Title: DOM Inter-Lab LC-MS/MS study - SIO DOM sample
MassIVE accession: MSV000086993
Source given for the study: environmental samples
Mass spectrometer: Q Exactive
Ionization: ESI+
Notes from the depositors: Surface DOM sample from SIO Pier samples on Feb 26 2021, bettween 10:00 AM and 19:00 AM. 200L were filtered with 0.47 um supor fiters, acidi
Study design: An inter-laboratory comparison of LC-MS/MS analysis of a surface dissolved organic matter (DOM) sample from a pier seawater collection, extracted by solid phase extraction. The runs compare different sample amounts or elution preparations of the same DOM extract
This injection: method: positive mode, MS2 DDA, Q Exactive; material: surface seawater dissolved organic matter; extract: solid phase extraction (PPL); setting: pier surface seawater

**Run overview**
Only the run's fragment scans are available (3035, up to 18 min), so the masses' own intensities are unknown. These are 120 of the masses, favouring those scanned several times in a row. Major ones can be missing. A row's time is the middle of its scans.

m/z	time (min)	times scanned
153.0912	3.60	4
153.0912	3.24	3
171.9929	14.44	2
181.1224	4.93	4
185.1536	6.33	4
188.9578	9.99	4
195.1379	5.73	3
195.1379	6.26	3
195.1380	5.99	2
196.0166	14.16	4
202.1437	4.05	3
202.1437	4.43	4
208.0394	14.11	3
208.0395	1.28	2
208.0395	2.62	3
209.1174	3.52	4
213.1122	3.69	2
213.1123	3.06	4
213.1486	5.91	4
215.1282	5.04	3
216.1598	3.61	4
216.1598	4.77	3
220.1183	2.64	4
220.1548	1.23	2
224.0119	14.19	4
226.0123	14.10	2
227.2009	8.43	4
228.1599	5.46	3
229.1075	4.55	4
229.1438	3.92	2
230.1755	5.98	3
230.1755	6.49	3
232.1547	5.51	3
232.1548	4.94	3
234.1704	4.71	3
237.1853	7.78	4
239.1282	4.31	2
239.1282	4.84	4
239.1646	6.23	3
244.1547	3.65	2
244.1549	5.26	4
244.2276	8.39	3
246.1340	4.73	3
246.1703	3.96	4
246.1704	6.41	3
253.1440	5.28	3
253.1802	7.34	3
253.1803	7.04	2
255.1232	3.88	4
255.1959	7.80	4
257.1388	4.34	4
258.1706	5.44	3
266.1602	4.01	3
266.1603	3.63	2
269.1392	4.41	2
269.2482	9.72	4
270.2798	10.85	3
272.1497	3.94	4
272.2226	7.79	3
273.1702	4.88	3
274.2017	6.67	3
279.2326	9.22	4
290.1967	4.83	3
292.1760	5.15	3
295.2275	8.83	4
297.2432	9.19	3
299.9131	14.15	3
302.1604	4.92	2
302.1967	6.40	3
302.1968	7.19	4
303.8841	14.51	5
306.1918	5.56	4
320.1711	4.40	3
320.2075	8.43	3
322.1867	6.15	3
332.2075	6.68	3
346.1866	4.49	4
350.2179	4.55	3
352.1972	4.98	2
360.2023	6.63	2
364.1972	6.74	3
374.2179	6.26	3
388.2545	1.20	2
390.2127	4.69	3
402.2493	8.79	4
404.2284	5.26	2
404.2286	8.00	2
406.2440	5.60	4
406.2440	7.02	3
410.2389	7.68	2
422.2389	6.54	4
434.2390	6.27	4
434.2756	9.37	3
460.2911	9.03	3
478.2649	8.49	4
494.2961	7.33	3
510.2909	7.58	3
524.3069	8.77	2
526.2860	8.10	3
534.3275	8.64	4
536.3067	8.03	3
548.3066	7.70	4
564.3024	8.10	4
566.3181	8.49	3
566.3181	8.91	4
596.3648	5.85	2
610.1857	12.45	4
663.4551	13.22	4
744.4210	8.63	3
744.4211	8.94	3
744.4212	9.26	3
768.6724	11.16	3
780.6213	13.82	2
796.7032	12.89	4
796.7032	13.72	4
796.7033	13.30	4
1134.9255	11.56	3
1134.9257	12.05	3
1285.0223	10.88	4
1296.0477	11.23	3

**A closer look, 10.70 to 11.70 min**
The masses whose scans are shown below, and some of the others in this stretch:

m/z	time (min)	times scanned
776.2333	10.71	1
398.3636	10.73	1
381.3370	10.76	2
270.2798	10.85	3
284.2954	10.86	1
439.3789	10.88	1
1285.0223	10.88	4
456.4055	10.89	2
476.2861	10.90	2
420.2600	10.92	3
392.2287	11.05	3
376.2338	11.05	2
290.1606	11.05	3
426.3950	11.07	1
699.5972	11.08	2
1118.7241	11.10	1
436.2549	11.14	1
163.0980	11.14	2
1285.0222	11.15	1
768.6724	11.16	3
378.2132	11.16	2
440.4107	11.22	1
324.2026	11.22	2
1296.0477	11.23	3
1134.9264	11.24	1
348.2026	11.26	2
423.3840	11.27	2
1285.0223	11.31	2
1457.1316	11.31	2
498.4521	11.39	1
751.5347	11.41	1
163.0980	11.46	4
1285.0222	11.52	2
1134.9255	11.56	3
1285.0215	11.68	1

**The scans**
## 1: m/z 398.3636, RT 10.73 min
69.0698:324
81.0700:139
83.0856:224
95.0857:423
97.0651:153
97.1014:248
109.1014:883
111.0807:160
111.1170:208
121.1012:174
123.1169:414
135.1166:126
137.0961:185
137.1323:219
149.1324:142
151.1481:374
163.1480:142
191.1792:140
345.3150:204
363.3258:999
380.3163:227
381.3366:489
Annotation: C24H48NO3+; most likely C24H44O3 as [M+NH4]+. No structure assigned.
Peak formulas, by exact mass:
  69.0698 C5H9+
  81.0700 C6H9+
  83.0856 C6H11+
  95.0857 C7H11+
  97.0651 C6H9O+
  97.1014 C7H13+
  109.1014 C8H13+
  111.0807 C7H11O+
  111.1170 C8H15+
  135.1166 C10H15+
  137.1323 C10H17+
  149.1324 C11H17+
  151.1481 C11H19+
  163.1480 C12H19+
  191.1792 C14H23+
  345.3150 C24H41O+
  363.3258 C24H43O2+
  381.3366 C24H45O3+

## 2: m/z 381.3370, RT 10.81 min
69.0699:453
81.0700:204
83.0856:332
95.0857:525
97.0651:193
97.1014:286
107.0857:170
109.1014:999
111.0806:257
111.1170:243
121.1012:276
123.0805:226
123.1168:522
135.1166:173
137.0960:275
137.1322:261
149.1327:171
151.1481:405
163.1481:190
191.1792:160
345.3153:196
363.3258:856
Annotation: Elutes with scan 1, and together they fit one molecule, C24H44O3, as [M+NH4]+ there and [M+H]+ here. The ion is then C24H45O3+.
Peak formulas, by exact mass:
  69.0699 C5H9+
  81.0700 C6H9+
  83.0856 C6H11+
  95.0857 C7H11+
  97.0651 C6H9O+
  97.1014 C7H13+
  107.0857 C8H11+
  109.1014 C8H13+
  111.0806 C7H11O+
  111.1170 C8H15+
  135.1166 C10H15+
  137.1322 C10H17+
  149.1327 C11H17+
  151.1481 C11H19+
  163.1481 C12H19+
  191.1792 C14H23+
  345.3153 C24H41O+
  363.3258 C24H43O2+

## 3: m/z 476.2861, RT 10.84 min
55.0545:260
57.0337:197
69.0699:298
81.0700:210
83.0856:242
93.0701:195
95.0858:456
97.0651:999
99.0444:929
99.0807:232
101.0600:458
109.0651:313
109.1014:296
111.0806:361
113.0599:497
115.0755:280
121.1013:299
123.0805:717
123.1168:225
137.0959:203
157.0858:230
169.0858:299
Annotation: Best ion formula, uncertain: C23H42NO9+.
Peak formulas, by exact mass:
  55.0545 C4H7+
  57.0337 C3H5O+
  69.0699 C5H9+
  81.0700 C6H9+
  83.0856 C6H11+
  93.0701 C7H9+
  95.0858 C7H11+
  97.0651 C6H9O+
  99.0444 C5H7O2+
  99.0807 C6H11O+
  101.0600 C5H9O2+
  109.0651 C7H9O+
  109.1014 C8H13+
  111.0806 C7H11O+
  113.0599 C6H9O2+
  115.0755 C6H11O2+
  157.0858 C8H13O3+

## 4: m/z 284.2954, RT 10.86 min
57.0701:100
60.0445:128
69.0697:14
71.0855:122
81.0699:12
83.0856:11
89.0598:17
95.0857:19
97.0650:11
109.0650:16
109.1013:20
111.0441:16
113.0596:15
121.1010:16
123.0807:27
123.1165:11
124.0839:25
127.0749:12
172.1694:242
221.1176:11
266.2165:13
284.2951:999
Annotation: C18H38NO+; most likely C18H37NO as [M+H]+. No structure assigned.
Peak formulas, by exact mass:
  57.0701 C4H9+
  60.0445 C2H6NO+
  69.0697 C5H9+
  71.0855 C5H11+
  81.0699 C6H9+
  83.0856 C6H11+
  95.0857 C7H11+
  97.0650 C6H9O+
  109.1013 C8H13+
  172.1694 C10H22NO+
  284.2951 C18H38NO+ (precursor)

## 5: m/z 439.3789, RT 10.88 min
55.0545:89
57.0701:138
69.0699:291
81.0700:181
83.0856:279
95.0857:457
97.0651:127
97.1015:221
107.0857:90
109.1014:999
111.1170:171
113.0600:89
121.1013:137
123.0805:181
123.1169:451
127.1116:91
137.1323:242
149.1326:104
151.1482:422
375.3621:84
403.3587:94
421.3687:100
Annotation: C27H51O4+; most likely C27H50O4 as [M+H]+. No structure assigned.
Peak formulas, by exact mass:
  55.0545 C4H7+
  57.0701 C4H9+
  69.0699 C5H9+
  81.0700 C6H9+
  83.0856 C6H11+
  95.0857 C7H11+
  97.0651 C6H9O+
  97.1015 C7H13+
  107.0857 C8H11+
  109.1014 C8H13+
  111.1170 C8H15+
  113.0600 C6H9O2+
  127.1116 C8H15O+
  137.1323 C10H17+
  149.1326 C11H17+
  151.1482 C11H19+
  375.3621 C26H47O+
  403.3587 C27H47O2+
  421.3687 C27H49O3+

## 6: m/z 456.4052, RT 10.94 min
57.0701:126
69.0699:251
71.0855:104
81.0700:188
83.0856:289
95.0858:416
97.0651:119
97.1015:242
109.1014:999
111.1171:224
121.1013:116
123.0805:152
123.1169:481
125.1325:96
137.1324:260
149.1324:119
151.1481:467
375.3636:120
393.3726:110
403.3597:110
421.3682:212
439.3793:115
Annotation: Appears at about the same time as scan 5, and the two masses fit one molecule, C27H50O4, as [M+H]+ there and [M+NH4]+ here. The ion is then C27H54NO4+.
Peak formulas, by exact mass:
  57.0701 C4H9+
  69.0699 C5H9+
  71.0855 C5H11+
  81.0700 C6H9+
  83.0856 C6H11+
  95.0858 C7H11+
  97.0651 C6H9O+
  97.1015 C7H13+
  109.1014 C8H13+
  111.1171 C8H15+
  125.1325 C9H17+
  137.1324 C10H17+
  149.1324 C11H17+
  151.1481 C11H19+
  375.3636 C26H47O+
  393.3726 C26H49O2+
  403.3597 C27H47O2+
  421.3682 C27H49O3+
  439.3793 C27H51O4+

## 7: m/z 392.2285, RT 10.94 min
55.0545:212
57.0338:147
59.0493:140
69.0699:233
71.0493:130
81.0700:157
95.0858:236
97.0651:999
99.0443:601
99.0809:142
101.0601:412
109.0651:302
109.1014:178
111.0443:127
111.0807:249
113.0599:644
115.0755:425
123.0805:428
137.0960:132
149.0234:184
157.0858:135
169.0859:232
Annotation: Best ion formula, uncertain: C18H34NO8+.
Peak formulas, by exact mass:
  55.0545 C4H7+
  57.0338 C3H5O+
  59.0493 C3H7O+
  69.0699 C5H9+
  71.0493 C4H7O+
  81.0700 C6H9+
  95.0858 C7H11+
  97.0651 C6H9O+
  99.0443 C5H7O2+
  99.0809 C6H11O+
  101.0601 C5H9O2+
  109.0651 C7H9O+
  109.1014 C8H13+
  111.0443 C6H7O2+
  111.0807 C7H11O+
  113.0599 C6H9O2+
  115.0755 C6H11O2+
  149.0234 C8H5O3+
  157.0858 C8H13O3+

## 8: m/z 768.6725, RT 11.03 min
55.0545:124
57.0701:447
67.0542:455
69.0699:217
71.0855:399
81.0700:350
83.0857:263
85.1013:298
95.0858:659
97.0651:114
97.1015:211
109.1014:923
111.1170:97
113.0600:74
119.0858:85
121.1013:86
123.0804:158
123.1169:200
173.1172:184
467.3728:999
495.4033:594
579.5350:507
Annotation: Best ion formula, uncertain: C46H90NO7+.
Peak formulas, by exact mass:
  55.0545 C4H7+
  57.0701 C4H9+
  67.0542 C5H7+
  69.0699 C5H9+
  71.0855 C5H11+
  81.0700 C6H9+
  83.0857 C6H11+
  85.1013 C6H13+
  95.0858 C7H11+
  97.0651 C6H9O+
  97.1015 C7H13+
  109.1014 C8H13+
  111.1170 C8H15+
  113.0600 C6H9O2+
  119.0858 C9H11+
  173.1172 C9H17O3+
  467.3728 C28H51O5+
  495.4033 C30H55O5+
  579.5350 C37H71O4+

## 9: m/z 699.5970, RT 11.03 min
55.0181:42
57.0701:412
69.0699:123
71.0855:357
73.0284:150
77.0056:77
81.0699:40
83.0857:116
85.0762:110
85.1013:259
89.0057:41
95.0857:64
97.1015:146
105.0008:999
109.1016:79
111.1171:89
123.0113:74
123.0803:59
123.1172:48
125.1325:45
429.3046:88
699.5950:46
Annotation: C42H83O5S+; most likely C42H82O5S as [M+H]+. No structure assigned.
Peak formulas, by exact mass:
  55.0181 C3H3O+
  57.0701 C4H9+
  69.0699 C5H9+
  71.0855 C5H11+
  73.0284 C3H5O2+
  77.0056 C2H5OS+
  83.0857 C6H11+
  85.1013 C6H13+
  89.0057 C3H5OS+
  95.0857 C7H11+
  97.1015 C7H13+
  105.0008 C3H5O2S+
  109.1016 C8H13+
  111.1171 C8H15+
  123.0113 C3H7O3S+
  125.1325 C9H17+
  429.3046 C24H45O4S+
  699.5950 C42H83O5S+ (precursor)
Ranked candidates for C42H82O5S [M+H]+:
  octadecyl 3-(3-octadecoxy-3-oxopropyl)sulfinylpropanoate, CCCCCCCCCCCCCCCCCCOC(=O)CCS(=O)CCC(=O)OCCCCCCCCCCCCCCCCCC, p=0.26
  not listed, p=0.74

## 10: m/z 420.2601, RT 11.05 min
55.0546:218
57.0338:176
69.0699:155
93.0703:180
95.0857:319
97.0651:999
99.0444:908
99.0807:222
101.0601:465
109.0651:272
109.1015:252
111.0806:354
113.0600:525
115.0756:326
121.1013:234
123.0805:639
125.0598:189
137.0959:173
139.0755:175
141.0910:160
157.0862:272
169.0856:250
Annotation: C20H38NO8+; most likely C20H34O8 as [M+NH4]+. No structure assigned. A better scan would help confirm this.
Peak formulas, by exact mass:
  55.0546 C4H7+
  57.0338 C3H5O+
  69.0699 C5H9+
  93.0703 C7H9+
  95.0857 C7H11+
  97.0651 C6H9O+
  99.0444 C5H7O2+
  99.0807 C6H11O+
  101.0601 C5H9O2+
  109.0651 C7H9O+
  109.1015 C8H13+
  111.0806 C7H11O+
  113.0600 C6H9O2+
  115.0756 C6H11O2+
  157.0862 C8H13O3+

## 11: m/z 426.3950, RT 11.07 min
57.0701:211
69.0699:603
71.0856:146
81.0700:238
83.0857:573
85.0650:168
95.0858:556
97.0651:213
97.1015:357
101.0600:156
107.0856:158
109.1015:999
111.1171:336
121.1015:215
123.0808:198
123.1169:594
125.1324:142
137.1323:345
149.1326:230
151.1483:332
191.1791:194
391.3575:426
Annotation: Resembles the [M+H]+ spectrum of FA 22:1 amide (m/z 338.3417); the precursor differs by +C4H8O2. Formula C26H51NO3, [M+H]+. The scaffold is a hypothesis.
Peak formulas, by exact mass:
  57.0701 C4H9+
  69.0699 C5H9+
  71.0856 C5H11+
  81.0700 C6H9+
  83.0857 C6H11+
  95.0858 C7H11+
  97.0651 C6H9O+
  97.1015 C7H13+
  107.0856 C8H11+
  109.1015 C8H13+
  111.1171 C8H15+
  125.1324 C9H17+
  137.1323 C10H17+
  149.1326 C11H17+
  151.1483 C11H19+
  191.1791 C14H23+
  391.3575 C26H47O2+

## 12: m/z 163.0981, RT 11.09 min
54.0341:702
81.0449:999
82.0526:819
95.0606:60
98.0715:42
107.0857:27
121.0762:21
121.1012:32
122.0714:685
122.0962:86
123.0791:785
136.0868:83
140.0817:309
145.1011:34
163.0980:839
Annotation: The ion is C8H11N4+.
Peak formulas, by exact mass:
  54.0341 C3H4N+
  81.0449 C4H5N2+
  95.0606 C5H7N2+
  98.0715 C4H8N3+
  122.0714 C6H8N3+
  136.0868 C7H10N3+
  163.0980 C8H11N4+ (precursor)

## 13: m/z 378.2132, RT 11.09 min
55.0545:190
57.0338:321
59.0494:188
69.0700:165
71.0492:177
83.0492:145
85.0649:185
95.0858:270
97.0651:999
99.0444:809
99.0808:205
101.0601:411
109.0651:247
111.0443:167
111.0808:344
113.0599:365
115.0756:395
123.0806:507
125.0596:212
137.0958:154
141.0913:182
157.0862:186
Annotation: The ion is C17H32NO8+.
Peak formulas, by exact mass:
  55.0545 C4H7+
  57.0338 C3H5O+
  59.0494 C3H7O+
  69.0700 C5H9+
  71.0492 C4H7O+
  83.0492 C5H7O+
  85.0649 C5H9O+
  95.0858 C7H11+
  97.0651 C6H9O+
  99.0444 C5H7O2+
  99.0808 C6H11O+
  101.0601 C5H9O2+
  109.0651 C7H9O+
  111.0443 C6H7O2+
  111.0808 C7H11O+
  113.0599 C6H9O2+
  115.0756 C6H11O2+
  157.0862 C8H13O3+
Ranked candidates for C17H28O8 [M+NH4]+:
  C(OCC(COCC1CO1)(COCC1CO1)COCC1CO1)C1CO1, p=0.25
  not listed, p=0.75

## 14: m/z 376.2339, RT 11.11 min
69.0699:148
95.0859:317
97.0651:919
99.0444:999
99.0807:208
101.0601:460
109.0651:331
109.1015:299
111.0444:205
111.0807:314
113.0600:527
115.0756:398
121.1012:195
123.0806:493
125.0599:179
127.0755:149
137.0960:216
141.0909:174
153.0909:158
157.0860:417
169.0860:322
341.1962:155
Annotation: C18H34NO7+; most likely C18H30O7 as [M+NH4]+. No structure assigned.
Peak formulas, by exact mass:
  69.0699 C5H9+
  95.0859 C7H11+
  97.0651 C6H9O+
  99.0444 C5H7O2+
  99.0807 C6H11O+
  101.0601 C5H9O2+
  109.0651 C7H9O+
  109.1015 C8H13+
  111.0444 C6H7O2+
  111.0807 C7H11O+
  113.0600 C6H9O2+
  115.0756 C6H11O2+
  153.0909 C9H13O2+
  157.0860 C8H13O3+
  341.1962 C18H29O6+

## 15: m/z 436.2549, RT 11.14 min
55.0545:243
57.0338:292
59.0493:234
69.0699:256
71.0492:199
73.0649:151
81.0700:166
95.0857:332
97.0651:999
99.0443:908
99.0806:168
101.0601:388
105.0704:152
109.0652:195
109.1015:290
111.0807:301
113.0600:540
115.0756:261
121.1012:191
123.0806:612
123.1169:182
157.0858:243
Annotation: C20H38NO9+; most likely C20H34O9 as [M+NH4]+. No structure assigned.
Peak formulas, by exact mass:
  55.0545 C4H7+
  57.0338 C3H5O+
  59.0493 C3H7O+
  69.0699 C5H9+
  71.0492 C4H7O+
  73.0649 C4H9O+
  81.0700 C6H9+
  95.0857 C7H11+
  97.0651 C6H9O+
  99.0443 C5H7O2+
  99.0806 C6H11O+
  101.0601 C5H9O2+
  105.0704 C8H9+
  109.0652 C7H9O+
  109.1015 C8H13+
  111.0807 C7H11O+
  113.0600 C6H9O2+
  115.0756 C6H11O2+
  157.0858 C8H13O3+

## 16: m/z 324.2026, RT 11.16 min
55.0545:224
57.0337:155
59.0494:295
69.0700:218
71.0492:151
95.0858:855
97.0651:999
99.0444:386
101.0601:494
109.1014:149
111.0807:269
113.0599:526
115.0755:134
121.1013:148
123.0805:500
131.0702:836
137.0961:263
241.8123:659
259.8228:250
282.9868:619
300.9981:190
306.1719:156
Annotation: C14H30NO7+; most likely C14H26O7 as [M+NH4]+. No structure assigned.
Peak formulas, by exact mass:
  55.0545 C4H7+
  57.0337 C3H5O+
  59.0494 C3H7O+
  69.0700 C5H9+
  71.0492 C4H7O+
  95.0858 C7H11+
  97.0651 C6H9O+
  99.0444 C5H7O2+
  101.0601 C5H9O2+
  109.1014 C8H13+
  111.0807 C7H11O+
  113.0599 C6H9O2+
  115.0755 C6H11O2+
  131.0702 C6H11O3+

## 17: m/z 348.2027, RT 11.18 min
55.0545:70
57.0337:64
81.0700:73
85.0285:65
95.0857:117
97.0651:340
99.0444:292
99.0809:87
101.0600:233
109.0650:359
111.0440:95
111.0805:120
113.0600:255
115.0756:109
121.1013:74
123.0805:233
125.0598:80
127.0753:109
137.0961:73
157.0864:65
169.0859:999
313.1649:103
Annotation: C16H30NO7+; most likely C16H26O7 as [M+NH4]+. No structure assigned.
Peak formulas, by exact mass:
  55.0545 C4H7+
  57.0337 C3H5O+
  81.0700 C6H9+
  85.0285 C4H5O2+
  95.0857 C7H11+
  97.0651 C6H9O+
  99.0444 C5H7O2+
  99.0809 C6H11O+
  101.0600 C5H9O2+
  109.0650 C7H9O+
  111.0440 C6H7O2+
  111.0805 C7H11O+
  113.0600 C6H9O2+
  115.0756 C6H11O2+
  157.0864 C8H13O3+
  313.1649 C16H25O6+

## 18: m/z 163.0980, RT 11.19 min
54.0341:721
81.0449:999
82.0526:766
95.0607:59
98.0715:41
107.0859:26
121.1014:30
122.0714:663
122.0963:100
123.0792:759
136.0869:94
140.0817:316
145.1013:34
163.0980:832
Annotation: The ion is C8H11N4+.
Peak formulas, by exact mass:
  54.0341 C3H4N+
  81.0449 C4H5N2+
  95.0607 C5H7N2+
  98.0715 C4H8N3+
  122.0714 C6H8N3+
  136.0869 C7H10N3+
  163.0980 C8H11N4+ (precursor)

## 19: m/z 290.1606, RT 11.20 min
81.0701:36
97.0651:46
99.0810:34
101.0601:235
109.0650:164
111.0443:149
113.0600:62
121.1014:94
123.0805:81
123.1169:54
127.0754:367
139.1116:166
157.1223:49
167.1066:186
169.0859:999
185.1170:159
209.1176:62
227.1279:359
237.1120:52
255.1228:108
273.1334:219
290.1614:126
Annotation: The ion is C13H24NO6+.
Peak formulas, by exact mass:
  97.0651 C6H9O+
  101.0601 C5H9O2+
  109.0650 C7H9O+
  111.0443 C6H7O2+
  113.0600 C6H9O2+
  139.1116 C9H15O+
  157.1223 C9H17O2+
  167.1066 C10H15O2+
  185.1170 C10H17O3+
  209.1176 C12H17O3+
  227.1279 C12H19O4+
  237.1120 C13H17O4+
  255.1228 C13H19O5+
  273.1334 C13H21O6+
  290.1614 C13H24NO6+ (precursor)

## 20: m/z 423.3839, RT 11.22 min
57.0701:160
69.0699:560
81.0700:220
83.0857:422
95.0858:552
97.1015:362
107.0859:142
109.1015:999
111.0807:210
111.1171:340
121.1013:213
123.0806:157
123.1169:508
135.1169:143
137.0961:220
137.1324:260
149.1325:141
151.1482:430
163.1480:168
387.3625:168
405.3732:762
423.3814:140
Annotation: Best ion formula, uncertain: C27H51O3+.
Peak formulas, by exact mass:
  57.0701 C4H9+
  69.0699 C5H9+
  81.0700 C6H9+
  83.0857 C6H11+
  95.0858 C7H11+
  97.1015 C7H13+
  107.0859 C8H11+
  109.1015 C8H13+
  111.0807 C7H11O+
  111.1171 C8H15+
  135.1169 C10H15+
  137.1324 C10H17+
  149.1325 C11H17+
  151.1482 C11H19+
  163.1480 C12H19+
  387.3625 C27H47O+
  405.3732 C27H49O2+
  423.3814 C27H51O3+ (precursor)

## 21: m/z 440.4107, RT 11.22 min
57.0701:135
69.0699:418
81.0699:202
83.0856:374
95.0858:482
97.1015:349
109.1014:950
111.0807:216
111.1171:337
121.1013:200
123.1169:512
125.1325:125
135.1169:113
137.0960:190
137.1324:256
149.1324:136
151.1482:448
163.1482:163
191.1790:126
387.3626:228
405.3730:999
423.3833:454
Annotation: The ion is C27H54NO3+.
Peak formulas, by exact mass:
  57.0701 C4H9+
  69.0699 C5H9+
  81.0699 C6H9+
  83.0856 C6H11+
  95.0858 C7H11+
  97.1015 C7H13+
  109.1014 C8H13+
  111.0807 C7H11O+
  111.1171 C8H15+
  125.1325 C9H17+
  135.1169 C10H15+
  137.1324 C10H17+
  149.1324 C11H17+
  151.1482 C11H19+
  163.1482 C12H19+
  191.1790 C14H23+
  387.3626 C27H47O+
  405.3730 C27H49O2+
  423.3833 C27H51O3+

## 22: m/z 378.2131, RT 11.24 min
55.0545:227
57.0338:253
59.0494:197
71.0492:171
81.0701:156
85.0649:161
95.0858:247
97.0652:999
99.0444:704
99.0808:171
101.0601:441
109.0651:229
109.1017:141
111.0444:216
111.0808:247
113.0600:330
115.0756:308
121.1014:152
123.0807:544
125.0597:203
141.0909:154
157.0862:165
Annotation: The ion is C17H32NO8+.
Peak formulas, by exact mass:
  55.0545 C4H7+
  57.0338 C3H5O+
  59.0494 C3H7O+
  71.0492 C4H7O+
  81.0701 C6H9+
  85.0649 C5H9O+
  95.0858 C7H11+
  97.0652 C6H9O+
  99.0444 C5H7O2+
  99.0808 C6H11O+
  101.0601 C5H9O2+
  109.0651 C7H9O+
  109.1017 C8H13+
  111.0444 C6H7O2+
  111.0808 C7H11O+
  113.0600 C6H9O2+
  115.0756 C6H11O2+
  157.0862 C8H13O3+
Ranked candidates for C17H28O8 [M+NH4]+:
  C(OCC(COCC1CO1)(COCC1CO1)COCC1CO1)C1CO1, p=0.25
  not listed, p=0.75

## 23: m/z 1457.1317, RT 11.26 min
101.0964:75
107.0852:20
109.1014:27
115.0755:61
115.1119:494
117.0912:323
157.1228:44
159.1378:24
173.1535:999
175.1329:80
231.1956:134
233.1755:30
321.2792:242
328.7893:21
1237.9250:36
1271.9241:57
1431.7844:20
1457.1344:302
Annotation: Small ions: 117.0912 C6H13O2+, 101.0964 C6H13O+. No formula scored well. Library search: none.

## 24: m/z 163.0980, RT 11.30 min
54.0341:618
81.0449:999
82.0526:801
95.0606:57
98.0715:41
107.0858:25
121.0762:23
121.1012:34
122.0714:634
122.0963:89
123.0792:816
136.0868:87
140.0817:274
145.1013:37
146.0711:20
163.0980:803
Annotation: The ion is C8H11N4+.
Peak formulas, by exact mass:
  54.0341 C3H4N+
  81.0449 C4H5N2+
  95.0606 C5H7N2+
  98.0715 C4H8N3+
  122.0714 C6H8N3+
  136.0868 C7H10N3+
  163.0980 C8H11N4+ (precursor)

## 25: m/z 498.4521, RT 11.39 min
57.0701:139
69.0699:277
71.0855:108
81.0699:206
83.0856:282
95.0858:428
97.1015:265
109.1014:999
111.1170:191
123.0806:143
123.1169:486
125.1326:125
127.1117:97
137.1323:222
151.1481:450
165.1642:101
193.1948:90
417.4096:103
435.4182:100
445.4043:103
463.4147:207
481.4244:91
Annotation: The ion is C30H60NO4+.
Peak formulas, by exact mass:
  57.0701 C4H9+
  69.0699 C5H9+
  71.0855 C5H11+
  81.0699 C6H9+
  83.0856 C6H11+
  95.0858 C7H11+
  97.1015 C7H13+
  109.1014 C8H13+
  111.1170 C8H15+
  125.1326 C9H17+
  127.1117 C8H15O+
  137.1323 C10H17+
  151.1481 C11H19+
  165.1642 C12H21+
  193.1948 C14H25+
  417.4096 C29H53O+
  435.4182 C29H55O2+
  445.4043 C30H53O2+
  463.4147 C30H55O3+
  481.4244 C30H57O4+

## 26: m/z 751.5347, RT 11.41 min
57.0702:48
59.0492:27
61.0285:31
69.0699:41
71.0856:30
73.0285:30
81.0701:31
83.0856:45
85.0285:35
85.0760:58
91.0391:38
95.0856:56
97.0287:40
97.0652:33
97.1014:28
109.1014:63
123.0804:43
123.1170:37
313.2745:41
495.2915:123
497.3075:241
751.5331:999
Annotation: Small ions: 109.1014 C8H13+, 97.1014 C7H13+, 97.0652 C6H9O+, 97.0287 C5H5O2+, 95.0856 C7H11+, 91.0391 C3H7O3+, 85.0760 C4H9N2+, 85.0285 C4H5O2+, 83.0856 C6H11+, 81.0701 C6H9+, 73.0285 C3H5O2+, 71.0856 C5H11+, 69.0699 C5H9+, 61.0285 C2H5O2+, 59.0492 C3H7O+, 57.0702 C4H9+. Ranked ion formulas (unconfirmed): C41H76NaO10+ 0.13. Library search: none.

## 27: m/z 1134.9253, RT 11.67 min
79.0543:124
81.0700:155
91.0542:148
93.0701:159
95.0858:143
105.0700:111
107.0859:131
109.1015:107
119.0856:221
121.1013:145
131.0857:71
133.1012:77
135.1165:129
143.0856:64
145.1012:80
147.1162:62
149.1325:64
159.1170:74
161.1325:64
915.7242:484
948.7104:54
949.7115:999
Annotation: Small ions: 161.1325 C12H17+, 159.1170 C12H15+, 149.1325 C11H17+, 147.1162 C11H15+, 145.1012 C11H13+, 143.0856 C11H11+, 135.1165 C10H15+, 133.1012 C10H13+, 131.0857 C10H11+, 119.0856 C9H11+, 109.1015 C8H13+, 107.0859 C8H11+, 105.0700 C8H9+, 95.0858 C7H11+, 93.0701 C7H9+, 91.0542 C7H7+, 81.0700 C6H9+, 79.0543 C6H7+. No formula scored well. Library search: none.

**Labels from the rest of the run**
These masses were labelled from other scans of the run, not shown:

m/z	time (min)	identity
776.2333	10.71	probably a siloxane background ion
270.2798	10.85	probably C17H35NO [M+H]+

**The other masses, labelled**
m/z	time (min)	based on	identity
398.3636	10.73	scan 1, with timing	probably [M+NH4]+ of the molecule that gives 381.3370 (C24H44O3)
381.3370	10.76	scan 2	probably C24H44O3 [M+H]+
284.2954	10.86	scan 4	probably C18H37NO [M+H]+
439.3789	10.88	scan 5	probably C27H50O4 [M+H]+
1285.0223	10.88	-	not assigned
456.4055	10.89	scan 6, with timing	probably [M+NH4]+ of the molecule that gives 439.3789 (C27H50O4)
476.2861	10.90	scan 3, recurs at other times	tentatively C23H42NO9+ (perhaps background, or a peak's tail)
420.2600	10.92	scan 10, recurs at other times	probably C20H34O8 [M+NH4]+ (perhaps background, or a peak's tail)
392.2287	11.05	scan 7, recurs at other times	tentatively C18H34NO8+ (perhaps background, or a peak's tail)
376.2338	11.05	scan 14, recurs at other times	probably C18H30O7 [M+NH4]+ (perhaps background, or a peak's tail)
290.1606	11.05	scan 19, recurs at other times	C13H24NO6+ (perhaps background, or a peak's tail)
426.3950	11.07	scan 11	probably C26H51NO3 [M+H]+
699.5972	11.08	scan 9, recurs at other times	probably C42H82O5S [M+H]+ (perhaps background, or a peak's tail)
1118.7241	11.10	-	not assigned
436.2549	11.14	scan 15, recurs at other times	probably C20H34O9 [M+NH4]+ (perhaps background, or a peak's tail)
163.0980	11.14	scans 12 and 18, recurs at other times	C8H11N4+ (perhaps background, or a peak's tail)
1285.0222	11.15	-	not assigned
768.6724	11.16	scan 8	tentatively C46H90NO7+
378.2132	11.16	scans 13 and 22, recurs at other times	C17H32NO8+ (perhaps background, or a peak's tail)
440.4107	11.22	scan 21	C27H54NO3+
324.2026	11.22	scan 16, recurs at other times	probably C14H26O7 [M+NH4]+ (perhaps background, or a peak's tail)
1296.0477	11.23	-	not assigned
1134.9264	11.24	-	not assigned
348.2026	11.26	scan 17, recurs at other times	probably C16H26O7 [M+NH4]+ (perhaps background, or a peak's tail)
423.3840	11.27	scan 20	tentatively C27H51O3+
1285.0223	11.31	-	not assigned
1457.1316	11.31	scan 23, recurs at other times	not assigned (perhaps background, or a peak's tail)
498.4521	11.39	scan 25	C30H60NO4+
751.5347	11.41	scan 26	not assigned
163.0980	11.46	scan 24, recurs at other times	C8H11N4+ (perhaps background, or a peak's tail)
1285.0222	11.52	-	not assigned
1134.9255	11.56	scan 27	not assigned
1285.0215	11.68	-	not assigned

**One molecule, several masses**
- At 10.76 min, 2 masses probably come from one molecule, C24H44O3: 381.3370 [M+H]+ and 398.3636 [M+NH4]+.
- At 10.88 min, 2 masses probably come from one molecule, C27H50O4: 439.3789 [M+H]+ and 456.4055 [M+NH4]+.